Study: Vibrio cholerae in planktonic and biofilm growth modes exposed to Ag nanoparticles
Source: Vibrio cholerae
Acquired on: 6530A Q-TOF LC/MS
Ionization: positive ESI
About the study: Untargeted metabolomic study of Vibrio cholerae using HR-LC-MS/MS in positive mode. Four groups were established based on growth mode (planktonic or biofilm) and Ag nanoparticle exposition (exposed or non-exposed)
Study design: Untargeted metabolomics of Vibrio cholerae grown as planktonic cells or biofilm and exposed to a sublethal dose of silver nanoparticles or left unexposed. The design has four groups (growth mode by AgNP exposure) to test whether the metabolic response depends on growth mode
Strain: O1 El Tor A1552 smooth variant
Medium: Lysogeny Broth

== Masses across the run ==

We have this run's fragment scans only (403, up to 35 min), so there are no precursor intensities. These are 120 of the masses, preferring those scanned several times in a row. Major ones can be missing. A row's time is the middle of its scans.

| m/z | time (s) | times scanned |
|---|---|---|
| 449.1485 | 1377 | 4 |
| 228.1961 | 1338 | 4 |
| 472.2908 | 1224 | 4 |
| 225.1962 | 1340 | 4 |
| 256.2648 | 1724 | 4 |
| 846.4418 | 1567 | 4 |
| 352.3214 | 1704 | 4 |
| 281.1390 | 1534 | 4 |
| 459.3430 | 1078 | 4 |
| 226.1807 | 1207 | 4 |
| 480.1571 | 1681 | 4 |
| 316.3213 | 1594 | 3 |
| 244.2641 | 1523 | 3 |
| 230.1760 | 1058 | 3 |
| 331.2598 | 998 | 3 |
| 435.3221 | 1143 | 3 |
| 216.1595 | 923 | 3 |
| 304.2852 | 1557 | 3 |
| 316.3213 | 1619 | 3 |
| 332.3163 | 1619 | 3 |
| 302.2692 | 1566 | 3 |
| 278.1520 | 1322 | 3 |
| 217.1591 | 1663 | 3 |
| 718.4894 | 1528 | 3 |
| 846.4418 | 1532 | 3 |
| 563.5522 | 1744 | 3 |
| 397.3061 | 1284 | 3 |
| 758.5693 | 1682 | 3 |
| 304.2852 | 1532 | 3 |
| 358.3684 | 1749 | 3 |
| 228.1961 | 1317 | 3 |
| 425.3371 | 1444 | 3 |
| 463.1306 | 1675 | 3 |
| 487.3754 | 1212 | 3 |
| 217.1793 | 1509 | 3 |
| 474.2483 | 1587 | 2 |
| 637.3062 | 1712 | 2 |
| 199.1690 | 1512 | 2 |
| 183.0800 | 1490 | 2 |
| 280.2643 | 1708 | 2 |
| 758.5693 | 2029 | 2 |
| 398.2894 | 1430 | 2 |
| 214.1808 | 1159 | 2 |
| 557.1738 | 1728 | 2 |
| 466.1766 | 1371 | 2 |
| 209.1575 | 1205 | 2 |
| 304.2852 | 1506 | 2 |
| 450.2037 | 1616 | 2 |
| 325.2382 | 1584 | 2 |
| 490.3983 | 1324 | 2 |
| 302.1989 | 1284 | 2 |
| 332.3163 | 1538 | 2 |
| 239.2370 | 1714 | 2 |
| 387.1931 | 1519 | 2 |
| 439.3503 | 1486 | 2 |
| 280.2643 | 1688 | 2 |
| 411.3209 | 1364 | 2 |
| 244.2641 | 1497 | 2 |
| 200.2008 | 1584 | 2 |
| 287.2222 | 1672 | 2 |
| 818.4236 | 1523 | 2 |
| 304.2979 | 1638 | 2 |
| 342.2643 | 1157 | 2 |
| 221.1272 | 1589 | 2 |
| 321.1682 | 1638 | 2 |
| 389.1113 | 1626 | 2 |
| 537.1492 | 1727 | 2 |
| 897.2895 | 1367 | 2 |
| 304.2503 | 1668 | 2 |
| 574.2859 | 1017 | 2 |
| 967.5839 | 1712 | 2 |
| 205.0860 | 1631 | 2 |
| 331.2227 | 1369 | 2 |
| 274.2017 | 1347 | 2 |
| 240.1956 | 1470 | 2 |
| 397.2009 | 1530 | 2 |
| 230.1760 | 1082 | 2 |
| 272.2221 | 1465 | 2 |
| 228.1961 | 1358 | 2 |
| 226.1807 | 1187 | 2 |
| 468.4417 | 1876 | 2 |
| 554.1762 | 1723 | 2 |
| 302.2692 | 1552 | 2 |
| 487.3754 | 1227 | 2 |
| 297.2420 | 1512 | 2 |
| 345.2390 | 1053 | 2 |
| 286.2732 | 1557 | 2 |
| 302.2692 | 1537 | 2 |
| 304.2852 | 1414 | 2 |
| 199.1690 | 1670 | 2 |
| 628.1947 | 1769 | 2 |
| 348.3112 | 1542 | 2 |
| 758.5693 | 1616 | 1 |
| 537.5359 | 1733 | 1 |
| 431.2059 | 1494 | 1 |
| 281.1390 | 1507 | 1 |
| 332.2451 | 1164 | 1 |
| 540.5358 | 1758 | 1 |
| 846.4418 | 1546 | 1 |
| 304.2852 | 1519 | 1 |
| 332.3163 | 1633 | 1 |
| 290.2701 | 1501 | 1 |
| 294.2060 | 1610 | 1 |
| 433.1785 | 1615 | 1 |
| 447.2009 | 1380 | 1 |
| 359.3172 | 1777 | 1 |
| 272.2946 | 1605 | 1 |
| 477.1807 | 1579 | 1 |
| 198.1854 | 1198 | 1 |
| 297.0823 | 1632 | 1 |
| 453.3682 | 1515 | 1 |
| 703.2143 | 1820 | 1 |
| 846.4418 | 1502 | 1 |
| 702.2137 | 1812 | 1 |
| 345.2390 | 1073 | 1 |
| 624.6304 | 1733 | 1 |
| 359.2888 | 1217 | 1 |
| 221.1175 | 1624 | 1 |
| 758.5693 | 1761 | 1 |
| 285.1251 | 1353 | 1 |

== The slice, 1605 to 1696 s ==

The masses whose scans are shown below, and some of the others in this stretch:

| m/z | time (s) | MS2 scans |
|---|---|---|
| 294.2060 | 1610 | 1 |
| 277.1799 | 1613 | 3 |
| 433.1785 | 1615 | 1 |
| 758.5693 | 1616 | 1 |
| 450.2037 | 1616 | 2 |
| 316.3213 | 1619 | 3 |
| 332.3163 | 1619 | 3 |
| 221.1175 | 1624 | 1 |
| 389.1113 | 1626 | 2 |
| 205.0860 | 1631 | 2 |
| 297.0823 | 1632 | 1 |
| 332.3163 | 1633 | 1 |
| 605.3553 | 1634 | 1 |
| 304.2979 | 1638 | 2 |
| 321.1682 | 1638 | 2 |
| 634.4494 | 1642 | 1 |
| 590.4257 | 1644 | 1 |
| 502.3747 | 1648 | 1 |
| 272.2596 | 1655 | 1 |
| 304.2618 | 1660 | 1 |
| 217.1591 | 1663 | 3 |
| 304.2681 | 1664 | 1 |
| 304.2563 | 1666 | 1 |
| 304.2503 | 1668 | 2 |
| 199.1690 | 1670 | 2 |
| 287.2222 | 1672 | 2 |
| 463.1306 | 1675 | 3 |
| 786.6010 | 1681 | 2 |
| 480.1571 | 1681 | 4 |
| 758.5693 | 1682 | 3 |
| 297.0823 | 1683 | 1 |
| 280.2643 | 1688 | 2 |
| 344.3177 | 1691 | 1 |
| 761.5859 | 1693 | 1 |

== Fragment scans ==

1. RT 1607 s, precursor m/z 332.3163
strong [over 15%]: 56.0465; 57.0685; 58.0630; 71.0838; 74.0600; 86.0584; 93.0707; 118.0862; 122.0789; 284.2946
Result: The ion is C19H42NO3+. Confidence 0.97.
Structure candidates for C19H42NO3 [M]+, most likely first:
0.14 CCCCCCCCCCCCCCC[N+](O)(CCO)CCO (in silico)
0.86 not listed
Assigned peaks:
m/z 57.0685 C4H9+
m/z 74.0600 C3H8NO+
m/z 86.0584 C4H8NO+
m/z 118.0862 C5H12NO2+
m/z 284.2946 C18H38NO+ loss of CH4O2

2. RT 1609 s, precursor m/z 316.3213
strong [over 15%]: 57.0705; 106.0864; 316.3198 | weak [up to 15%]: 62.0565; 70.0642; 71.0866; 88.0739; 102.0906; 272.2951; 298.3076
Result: The ion is C19H42NO2+. Confidence 1.00.
Assigned peaks:
m/z 57.0705 C4H9+
m/z 272.2951 C17H38NO+ loss of C2H4O
m/z 298.3076 C19H40NO+ loss of H2O
m/z 316.3198 C19H42NO2+ precursor

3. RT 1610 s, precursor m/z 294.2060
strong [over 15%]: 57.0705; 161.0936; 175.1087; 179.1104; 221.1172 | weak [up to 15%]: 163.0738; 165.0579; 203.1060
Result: Ion formula probably C17H28NO3+. This ion alone may not settle the call. Confidence 0.72.
Assigned peaks:
m/z 57.0705 C4H9+
m/z 163.0738 C10H11O2+
m/z 221.1172 C13H17O3+ loss of C4H11N

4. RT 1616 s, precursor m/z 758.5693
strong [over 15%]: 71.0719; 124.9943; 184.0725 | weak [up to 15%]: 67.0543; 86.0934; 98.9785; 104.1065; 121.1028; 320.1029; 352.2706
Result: Fragments are those of a phosphatidylcholine. Mass fits PC 34:2, C42H80NO8P, as [M+H]+. Sum composition; the individual chains are not resolved.
Assigned peaks:
m/z 67.0543 C5H7+
m/z 104.1065 C5H14NO+
m/z 184.0725 C5H15NO4P+

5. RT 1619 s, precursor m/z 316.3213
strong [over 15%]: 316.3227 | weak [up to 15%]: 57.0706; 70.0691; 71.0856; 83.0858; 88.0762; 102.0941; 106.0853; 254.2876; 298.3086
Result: Level 3: related to the [M+H]+ ion of Lauryldiethanolamine, CCCCCCCCCCCCN(CCO)CCO, with +C3H6 (+42.0470 Da). So [M+H]+ of C19H41NO2. Most simply C3H6 more (longer chain), position undetermined. The scaffold is a hypothesis.
Assigned peaks:
m/z 57.0706 C4H9+
m/z 71.0856 C5H11+
m/z 88.0762 C4H10NO+
m/z 106.0853 C4H12NO2+
m/z 298.3086 C19H40NO+ loss of H2O
m/z 316.3227 C19H42NO2+ precursor

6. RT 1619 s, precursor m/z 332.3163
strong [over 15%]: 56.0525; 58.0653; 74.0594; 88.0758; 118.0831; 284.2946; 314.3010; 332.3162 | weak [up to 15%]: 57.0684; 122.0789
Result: The ion is C19H42NO3+. Confidence 0.97. Likely class: Organonitrogen compounds.
Structure candidates for C19H42NO3 [M]+, most likely first:
0.14 CCCCCCCCCCCCCCC[N+](O)(CCO)CCO (in silico)
0.86 not listed
Assigned peaks:
m/z 57.0684 C4H9+
m/z 58.0653 C3H8N+
m/z 74.0594 C3H8NO+
m/z 88.0758 C4H10NO+
m/z 284.2946 C18H38NO+ loss of CH4O2
m/z 332.3162 C19H42NO3+ precursor

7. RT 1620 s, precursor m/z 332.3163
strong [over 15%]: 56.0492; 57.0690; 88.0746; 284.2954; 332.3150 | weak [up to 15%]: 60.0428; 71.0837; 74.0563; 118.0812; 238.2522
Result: The ion is C19H42NO3+. Confidence 0.97. Likely class: Organonitrogen compounds.
Structure candidates for C19H42NO3 [M]+, most likely first:
0.14 CCCCCCCCCCCCCCC[N+](O)(CCO)CCO (in silico)
0.86 not listed
Assigned peaks:
m/z 56.0492 C3H6N+
m/z 57.0690 C4H9+
m/z 88.0746 C4H10NO+
m/z 238.2522 C16H32N+
m/z 284.2954 C18H38NO+ loss of CH4O2
m/z 332.3150 C19H42NO3+ precursor

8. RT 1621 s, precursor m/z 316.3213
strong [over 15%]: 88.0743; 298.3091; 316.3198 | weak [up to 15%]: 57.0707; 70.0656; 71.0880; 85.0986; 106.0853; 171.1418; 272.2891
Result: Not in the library, but it fragments like Lauryldiethanolamine (CCCCCCCCCCCCN(CCO)CCO) offset by +42.0470 = +C3H6. That gives C19H41NO2 ([M+H]+). The scaffold is a hypothesis.
Assigned peaks:
m/z 57.0707 C4H9+
m/z 70.0656 C4H8N+
m/z 88.0743 C4H10NO+
m/z 106.0853 C4H12NO2+
m/z 298.3091 C19H40NO+ loss of H2O
m/z 316.3198 C19H42NO2+ precursor

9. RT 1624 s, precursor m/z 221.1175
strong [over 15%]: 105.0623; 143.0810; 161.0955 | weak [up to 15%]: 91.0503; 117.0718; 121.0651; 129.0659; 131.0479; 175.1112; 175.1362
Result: C13H17O3+; most likely C13H16O3 as [M+H]+. No structure assigned. Confidence 0.85.
Structure candidates for C13H16O3 [M+H]+, most likely first:
0.09 COC(=O)C1CCc2cccc(OC)c2C1
0.04 (6-methoxy-1,2,3,4-tetrahydronaphthalen-1-yl) acetate, COc1ccc2c(c1)CCCC2OC(C)=O
0.87 not listed
Assigned peaks:
m/z 131.0479 C9H7O+ loss of C4H10O2
m/z 161.0955 C11H13O+ loss of C2H4O2
m/z 175.1112 C12H15O+ loss of CH2O2

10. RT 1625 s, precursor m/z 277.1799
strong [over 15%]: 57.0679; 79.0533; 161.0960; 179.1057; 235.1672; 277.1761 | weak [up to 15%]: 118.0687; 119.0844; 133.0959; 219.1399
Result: The ion is C17H25O3+. This scan alone may not settle the call. Confidence 0.98.
Structure candidates for C17H24O3 [M+H]+, most likely first:
0.24 CC(=O)OC=C1C=C(C(C)(C)C)C(=O)C(C(C)(C)C)=C1
0.03 (3,6-ditert-butyl-2-formylphenyl) acetate, CC(=O)Oc1c(C(C)(C)C)ccc(C(C)(C)C)c1C=O
0.73 not listed
Assigned peaks:
m/z 79.0533 C6H7+
m/z 119.0844 C9H11+
m/z 161.0960 C11H13O+
m/z 179.1057 C11H15O2+ loss of C6H10O
m/z 235.1672 C15H23O2+ loss of C2H2O
m/z 277.1761 C17H25O3+ precursor

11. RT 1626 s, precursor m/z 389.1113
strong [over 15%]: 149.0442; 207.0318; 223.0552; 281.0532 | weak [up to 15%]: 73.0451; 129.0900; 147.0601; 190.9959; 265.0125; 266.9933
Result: Likely siloxane background ion. Confidence 0.95.

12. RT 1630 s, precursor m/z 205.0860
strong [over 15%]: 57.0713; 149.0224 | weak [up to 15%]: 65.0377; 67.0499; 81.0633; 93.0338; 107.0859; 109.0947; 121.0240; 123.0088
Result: [M+H-H2O]+ of C12H14O4; a weak lead is Monobutyl phthalate, CCCCOC(=O)c1ccccc1C(=O)O or something close to it. Confidence 0.53. Likely class: Benzene and substituted derivatives. This scan alone may not settle the call.
Structure candidates for C12H14O4 [M+H-H2O]+, most likely first:
0.25 Monobutyl phthalate, CCCCOC(=O)c1ccccc1C(=O)O
0.03 Diethyl phthalate, CCOC(=O)c1ccccc1C(=O)OCC
0.72 not listed
Assigned peaks:
m/z 65.0377 C5H5+
m/z 107.0859 C8H11+ loss of C4H2O3
m/z 149.0224 C8H5O3+ loss of C4H8

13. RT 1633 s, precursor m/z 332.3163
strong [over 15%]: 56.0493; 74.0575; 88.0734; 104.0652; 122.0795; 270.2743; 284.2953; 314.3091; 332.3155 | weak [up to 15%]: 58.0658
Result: Ion formula probably C19H42NO3+. Confidence 0.74.
Structure candidates for C19H41NO3 [M+H]+, most likely first:
0.10 2-(methylamino)octadecane-1,3,4-triol, CCCCCCCCCCCCCCC(O)C(O)C(CO)NC
0.03 2-(methylamino)-4-tetradecoxybutane-1,3-diol, CCCCCCCCCCCCCCOCC(O)C(CO)NC
0.87 not listed
Assigned peaks:
m/z 56.0493 C3H6N+
m/z 58.0658 C3H8N+
m/z 122.0795 C4H12NO3+
m/z 284.2953 C18H38NO+ loss of CH4O2
m/z 332.3155 C19H42NO3+ precursor

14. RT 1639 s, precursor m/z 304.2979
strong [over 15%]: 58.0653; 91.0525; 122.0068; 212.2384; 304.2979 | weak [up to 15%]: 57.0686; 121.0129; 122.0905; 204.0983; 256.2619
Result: Ion formula probably C21H38N+. Confidence 0.74. Likely class: Benzene and substituted derivatives. This scan alone may not settle the call.
Assigned peaks:
m/z 57.0686 C4H9+
m/z 58.0653 C3H8N+
m/z 91.0525 C7H7+
m/z 304.2979 C21H38N+ precursor

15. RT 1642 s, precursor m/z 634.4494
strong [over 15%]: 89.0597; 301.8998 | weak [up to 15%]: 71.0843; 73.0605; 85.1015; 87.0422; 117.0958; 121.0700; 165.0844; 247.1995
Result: Ion formula probably C33H64NO10+. Some main peaks are unassigned, so the spectrum may be mixed.

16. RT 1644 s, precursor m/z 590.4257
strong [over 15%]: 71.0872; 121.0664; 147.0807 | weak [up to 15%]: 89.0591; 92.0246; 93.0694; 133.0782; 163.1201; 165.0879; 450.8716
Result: Low-mass fragments fit 93.0694 C7H9+, 89.0591 C4H9O2+.

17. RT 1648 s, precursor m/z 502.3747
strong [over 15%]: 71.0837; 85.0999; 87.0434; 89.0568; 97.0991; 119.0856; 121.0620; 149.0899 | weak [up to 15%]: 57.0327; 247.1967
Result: Low-mass fragments fit 119.0856 C9H11+, 87.0434 C4H7O2+, 85.0999 C6H13+, 57.0327 C3H5O+.

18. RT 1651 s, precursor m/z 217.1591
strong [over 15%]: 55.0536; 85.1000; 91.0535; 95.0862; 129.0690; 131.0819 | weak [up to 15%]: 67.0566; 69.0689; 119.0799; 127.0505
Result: The ion is C15H21O+. Confidence 0.99.
Assigned peaks:
m/z 55.0536 C4H7+
m/z 69.0689 C5H9+
m/z 85.1000 C6H13+
m/z 91.0535 C7H7+
m/z 95.0862 C7H11+
m/z 129.0690 C10H9+ loss of C5H12O

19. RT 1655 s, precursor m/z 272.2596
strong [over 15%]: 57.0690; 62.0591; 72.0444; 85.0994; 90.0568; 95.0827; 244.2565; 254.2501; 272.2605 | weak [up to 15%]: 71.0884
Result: NAE 14:0, C16H33NO2, [M+H]+; N-acylethanolamine by its class-specific fragments. Branching and the place of the chain on the backbone are not determined.
Assigned peaks:
m/z 57.0690 C4H9+
m/z 62.0591 C2H8NO+
m/z 72.0444 C3H6NO+

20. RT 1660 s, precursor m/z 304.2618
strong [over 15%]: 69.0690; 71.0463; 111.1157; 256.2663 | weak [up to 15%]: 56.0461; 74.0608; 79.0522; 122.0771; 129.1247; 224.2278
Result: Candidate ion formulas, none certain: C20H34NO+, score 0.30. Low-mass fragments fit 111.1157 C8H15+, 74.0608 C3H8NO+, 69.0690 C5H9+.

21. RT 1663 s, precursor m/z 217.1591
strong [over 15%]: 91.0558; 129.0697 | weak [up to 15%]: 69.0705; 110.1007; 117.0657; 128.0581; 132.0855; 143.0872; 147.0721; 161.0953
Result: The ion is C15H21O+. This scan alone may not settle the call. Confidence 0.98.
Assigned peaks:
m/z 69.0705 C5H9+
m/z 129.0697 C10H9+ loss of C5H12O
m/z 161.0953 C11H13O+ loss of C4H8

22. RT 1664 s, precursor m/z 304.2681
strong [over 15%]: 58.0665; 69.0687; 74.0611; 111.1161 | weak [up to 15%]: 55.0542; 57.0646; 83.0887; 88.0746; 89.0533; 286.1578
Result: Low-mass fragments fit 88.0746 C4H10NO+, 69.0687 C5H9+.

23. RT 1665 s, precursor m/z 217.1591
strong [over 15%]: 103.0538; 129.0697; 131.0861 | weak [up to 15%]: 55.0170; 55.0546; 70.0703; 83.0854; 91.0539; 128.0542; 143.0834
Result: The ion is C15H21O+. Confidence 1.00.
Assigned peaks:
m/z 55.0170 C3H3O+
m/z 55.0546 C4H7+
m/z 83.0854 C6H11+
m/z 91.0539 C7H7+
m/z 103.0538 C8H7+
m/z 129.0697 C10H9+ loss of C5H12O

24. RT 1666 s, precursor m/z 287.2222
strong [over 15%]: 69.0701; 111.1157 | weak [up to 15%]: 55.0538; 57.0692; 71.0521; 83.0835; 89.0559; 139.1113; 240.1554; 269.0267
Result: Putatively 2,2,4-Trimethyl-1,3-pentadienol diisobutyrate (C16H30O4, [M+H]+): CC(C)C(=O)OCC(C)(C)C(OC(=O)C(C)C)C(C)C Stereochemistry is not determined. Compound class: Carboxylic acids and derivatives.
Assigned peaks:
m/z 55.0538 C4H7+
m/z 69.0701 C5H9+
m/z 111.1157 C8H15+

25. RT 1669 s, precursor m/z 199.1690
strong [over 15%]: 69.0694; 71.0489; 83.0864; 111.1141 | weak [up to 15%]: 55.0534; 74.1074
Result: The ion is C12H23O2+. Confidence 1.00.
Assigned peaks:
m/z 55.0534 C4H7+
m/z 69.0694 C5H9+
m/z 71.0489 C4H7O+

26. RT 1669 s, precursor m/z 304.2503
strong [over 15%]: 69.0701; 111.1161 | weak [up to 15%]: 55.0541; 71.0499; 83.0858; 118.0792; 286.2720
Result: Comes out with scan 24, and together they fit one molecule, C16H30O4, as [M+H]+ there and [M+NH4]+ here. So this ion is probably C16H34NO4+.
Structure candidates for C16H30O4 [M+NH4]+, most likely first:
0.41 2,2,4-Trimethyl-1,3-pentadienol diisobutyrate, CC(C)C(=O)OCC(C)(C)C(OC(=O)C(C)C)C(C)C
0.03 [2,2,4-trimethyl-3-(2-methylpropanoyloxy)pentyl] butanoate, CCCC(=O)OCC(C)(C)C(OC(=O)C(C)C)C(C)C
0.56 not listed
Assigned peaks:
m/z 55.0541 C4H7+
m/z 69.0701 C5H9+
m/z 83.0858 C6H11+
m/z 111.1161 C8H15+

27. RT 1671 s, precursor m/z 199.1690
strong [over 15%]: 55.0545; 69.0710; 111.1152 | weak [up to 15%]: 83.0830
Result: The ion is C12H23O2+. Confidence 1.00.
Assigned peaks:
m/z 55.0545 C4H7+
m/z 111.1152 C8H15+ loss of C4H8O2

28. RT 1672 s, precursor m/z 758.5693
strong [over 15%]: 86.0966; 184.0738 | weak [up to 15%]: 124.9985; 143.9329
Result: Level 3: PC 34:2 | C42H80NO8P | [M+H]+.
Assigned peaks:
m/z 86.0966 C5H12N+
m/z 124.9985 C2H6O4P+

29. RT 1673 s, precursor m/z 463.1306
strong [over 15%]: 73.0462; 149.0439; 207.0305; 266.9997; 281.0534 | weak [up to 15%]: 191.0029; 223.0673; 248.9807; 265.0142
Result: Likely siloxane background ion. Confidence 0.95.

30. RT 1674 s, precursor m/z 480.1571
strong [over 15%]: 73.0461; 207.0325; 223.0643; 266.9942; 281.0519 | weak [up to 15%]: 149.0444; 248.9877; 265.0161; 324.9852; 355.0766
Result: Likely siloxane background ion. Confidence 0.95.

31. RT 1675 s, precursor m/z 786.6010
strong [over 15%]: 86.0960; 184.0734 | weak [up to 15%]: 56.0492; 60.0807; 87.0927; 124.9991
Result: Lipid: PC 36:2 (C44H84NO8P, [M+H]+).
Assigned peaks:
m/z 56.0492 C3H6N+
m/z 86.0960 C5H12N+
m/z 124.9991 C2H6O4P+

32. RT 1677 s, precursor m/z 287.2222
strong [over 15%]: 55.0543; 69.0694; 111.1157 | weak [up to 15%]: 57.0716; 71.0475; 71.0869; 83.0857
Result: C16H30O4, seen as [M+H]+. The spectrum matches 2,2,4-Trimethyl-1,3-pentadienol diisobutyrate, CC(C)C(=O)OCC(C)(C)C(OC(=O)C(C)C)C(C)C (MSI level 2). Stereochemistry is not determined.
Assigned peaks:
m/z 55.0543 C4H7+
m/z 69.0694 C5H9+
m/z 71.0475 C4H7O+ from *C(=O)C(C)C
m/z 83.0857 C6H11+
m/z 111.1157 C8H15+

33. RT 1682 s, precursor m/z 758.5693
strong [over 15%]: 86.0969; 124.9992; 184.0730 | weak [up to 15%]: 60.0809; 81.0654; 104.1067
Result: Lipid: PC 34:2 (C42H80NO8P, [M+H]+).
Assigned peaks:
m/z 60.0809 C3H10N+
m/z 86.0969 C5H12N+
m/z 124.9992 C2H6O4P+
m/z 184.0730 C5H15NO4P+

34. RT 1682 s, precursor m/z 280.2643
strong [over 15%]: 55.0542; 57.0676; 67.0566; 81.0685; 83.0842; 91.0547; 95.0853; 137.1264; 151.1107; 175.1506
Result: The ion is C18H34NO+. Confidence 0.95. Likely class: Fatty Acyls. This scan alone may not settle the call.
Assigned peaks:
m/z 55.0542 C4H7+
m/z 81.0685 C6H9+
m/z 83.0842 C6H11+
m/z 91.0547 C7H7+
m/z 95.0853 C7H11+
m/z 151.1107 C10H15O+

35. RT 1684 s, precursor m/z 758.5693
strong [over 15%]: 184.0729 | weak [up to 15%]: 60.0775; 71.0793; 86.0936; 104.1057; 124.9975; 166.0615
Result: [M+H]+ of PC 34:2, C42H80NO8P (rule-based lipid annotation). Only the total of carbons and double bonds is known.
Assigned peaks:
m/z 184.0729 C5H15NO4P+

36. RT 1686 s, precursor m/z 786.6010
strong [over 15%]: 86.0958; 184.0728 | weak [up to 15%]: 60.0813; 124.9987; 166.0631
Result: Level 3: PC 36:2 | C44H84NO8P | [M+H]+. Sum composition; the individual chains are not resolved.
Assigned peaks:
m/z 86.0958 C5H12N+
m/z 124.9987 C2H6O4P+
m/z 184.0728 C5H15NO4P+

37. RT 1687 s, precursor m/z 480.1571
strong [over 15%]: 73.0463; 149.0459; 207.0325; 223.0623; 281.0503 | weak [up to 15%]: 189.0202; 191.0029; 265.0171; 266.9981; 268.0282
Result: Likely siloxane background ion. Confidence 0.95.

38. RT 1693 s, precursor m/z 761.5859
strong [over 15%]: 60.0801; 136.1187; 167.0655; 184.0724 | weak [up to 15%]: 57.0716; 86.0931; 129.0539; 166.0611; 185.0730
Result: Tentatively the lipid PC 34:1 (C42H82NO8P, [M+H]+). The selected precursor is its M+1 isotope peak. Confidence 0.60.

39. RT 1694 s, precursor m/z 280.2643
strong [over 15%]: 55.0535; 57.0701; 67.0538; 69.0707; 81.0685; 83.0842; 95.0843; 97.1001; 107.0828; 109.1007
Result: The ion is C18H34NO+. Confidence 1.00. Likely class: Fatty Acyls.
Assigned peaks:
m/z 55.0535 C4H7+
m/z 57.0701 C4H9+
m/z 67.0538 C5H7+
m/z 69.0707 C5H9+
m/z 81.0685 C6H9+
m/z 83.0842 C6H11+
m/z 95.0843 C7H11+
m/z 97.1001 C7H13+
m/z 109.1007 C8H13+

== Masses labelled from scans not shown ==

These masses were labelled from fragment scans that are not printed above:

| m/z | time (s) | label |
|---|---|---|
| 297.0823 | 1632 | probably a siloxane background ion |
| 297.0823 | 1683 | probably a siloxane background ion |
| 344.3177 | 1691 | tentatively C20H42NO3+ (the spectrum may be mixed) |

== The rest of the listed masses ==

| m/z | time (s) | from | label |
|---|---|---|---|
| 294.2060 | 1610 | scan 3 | tentatively C17H28NO3+ |
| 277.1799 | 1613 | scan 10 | probably C17H25O3+ |
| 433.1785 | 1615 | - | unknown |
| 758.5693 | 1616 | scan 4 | PC 34:2, C42H80NO8P [M+H]+ |
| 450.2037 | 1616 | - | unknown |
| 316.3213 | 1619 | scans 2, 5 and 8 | probably C19H41NO2 [M+H]+ |
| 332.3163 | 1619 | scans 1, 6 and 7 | C19H42NO3+ |
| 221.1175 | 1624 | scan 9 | probably C13H16O3 [M+H]+ |
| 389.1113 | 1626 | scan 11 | probably a siloxane background ion |
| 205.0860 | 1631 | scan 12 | tentatively Monobutyl phthalate or an isomer, C12H14O4 [M+H-H2O]+, usually a lab contaminant |
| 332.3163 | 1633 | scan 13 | tentatively C19H42NO3+ |
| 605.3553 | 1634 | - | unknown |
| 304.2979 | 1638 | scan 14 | tentatively C21H38N+ |
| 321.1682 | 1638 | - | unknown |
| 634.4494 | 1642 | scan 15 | tentatively C33H64NO10+ (the spectrum may be mixed) |
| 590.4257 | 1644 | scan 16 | unknown |
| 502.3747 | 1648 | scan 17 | unknown |
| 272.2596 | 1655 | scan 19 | NAE 14:0, C16H33NO2 [M+H]+ |
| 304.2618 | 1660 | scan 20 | unknown |
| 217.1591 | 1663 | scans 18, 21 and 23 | C15H21O+ |
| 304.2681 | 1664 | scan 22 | unknown |
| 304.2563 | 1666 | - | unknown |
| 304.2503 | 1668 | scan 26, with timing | probably [M+NH4]+ of the molecule that gives 287.2222 (C16H30O4), usually a lab contaminant |
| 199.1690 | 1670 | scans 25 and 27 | C12H23O2+ |
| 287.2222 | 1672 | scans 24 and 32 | putatively 2,2,4-Trimethyl-1,3-pentadienol diisobutyrate, C16H30O4 [M+H]+, usually a lab contaminant |
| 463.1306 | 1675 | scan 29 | probably a siloxane background ion |
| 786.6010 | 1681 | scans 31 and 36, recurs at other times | PC 36:2, C44H84NO8P [M+H]+ (perhaps background, or a peak's tail) |
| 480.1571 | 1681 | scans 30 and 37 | probably a siloxane background ion |
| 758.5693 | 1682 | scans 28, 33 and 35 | PC 34:2, C42H80NO8P [M+H]+ |
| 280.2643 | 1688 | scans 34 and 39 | probably C18H34NO+ |
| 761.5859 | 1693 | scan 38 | perhaps an isotope peak of C42H83NO8P+ |

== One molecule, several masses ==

- At 1672 s, 2 masses probably come from one molecule, putatively 2,2,4-Trimethyl-1,3-pentadienol diisobutyrate (C16H30O4), usually a lab contaminant: 287.2222 [M+H]+ and 304.2503 [M+NH4]+.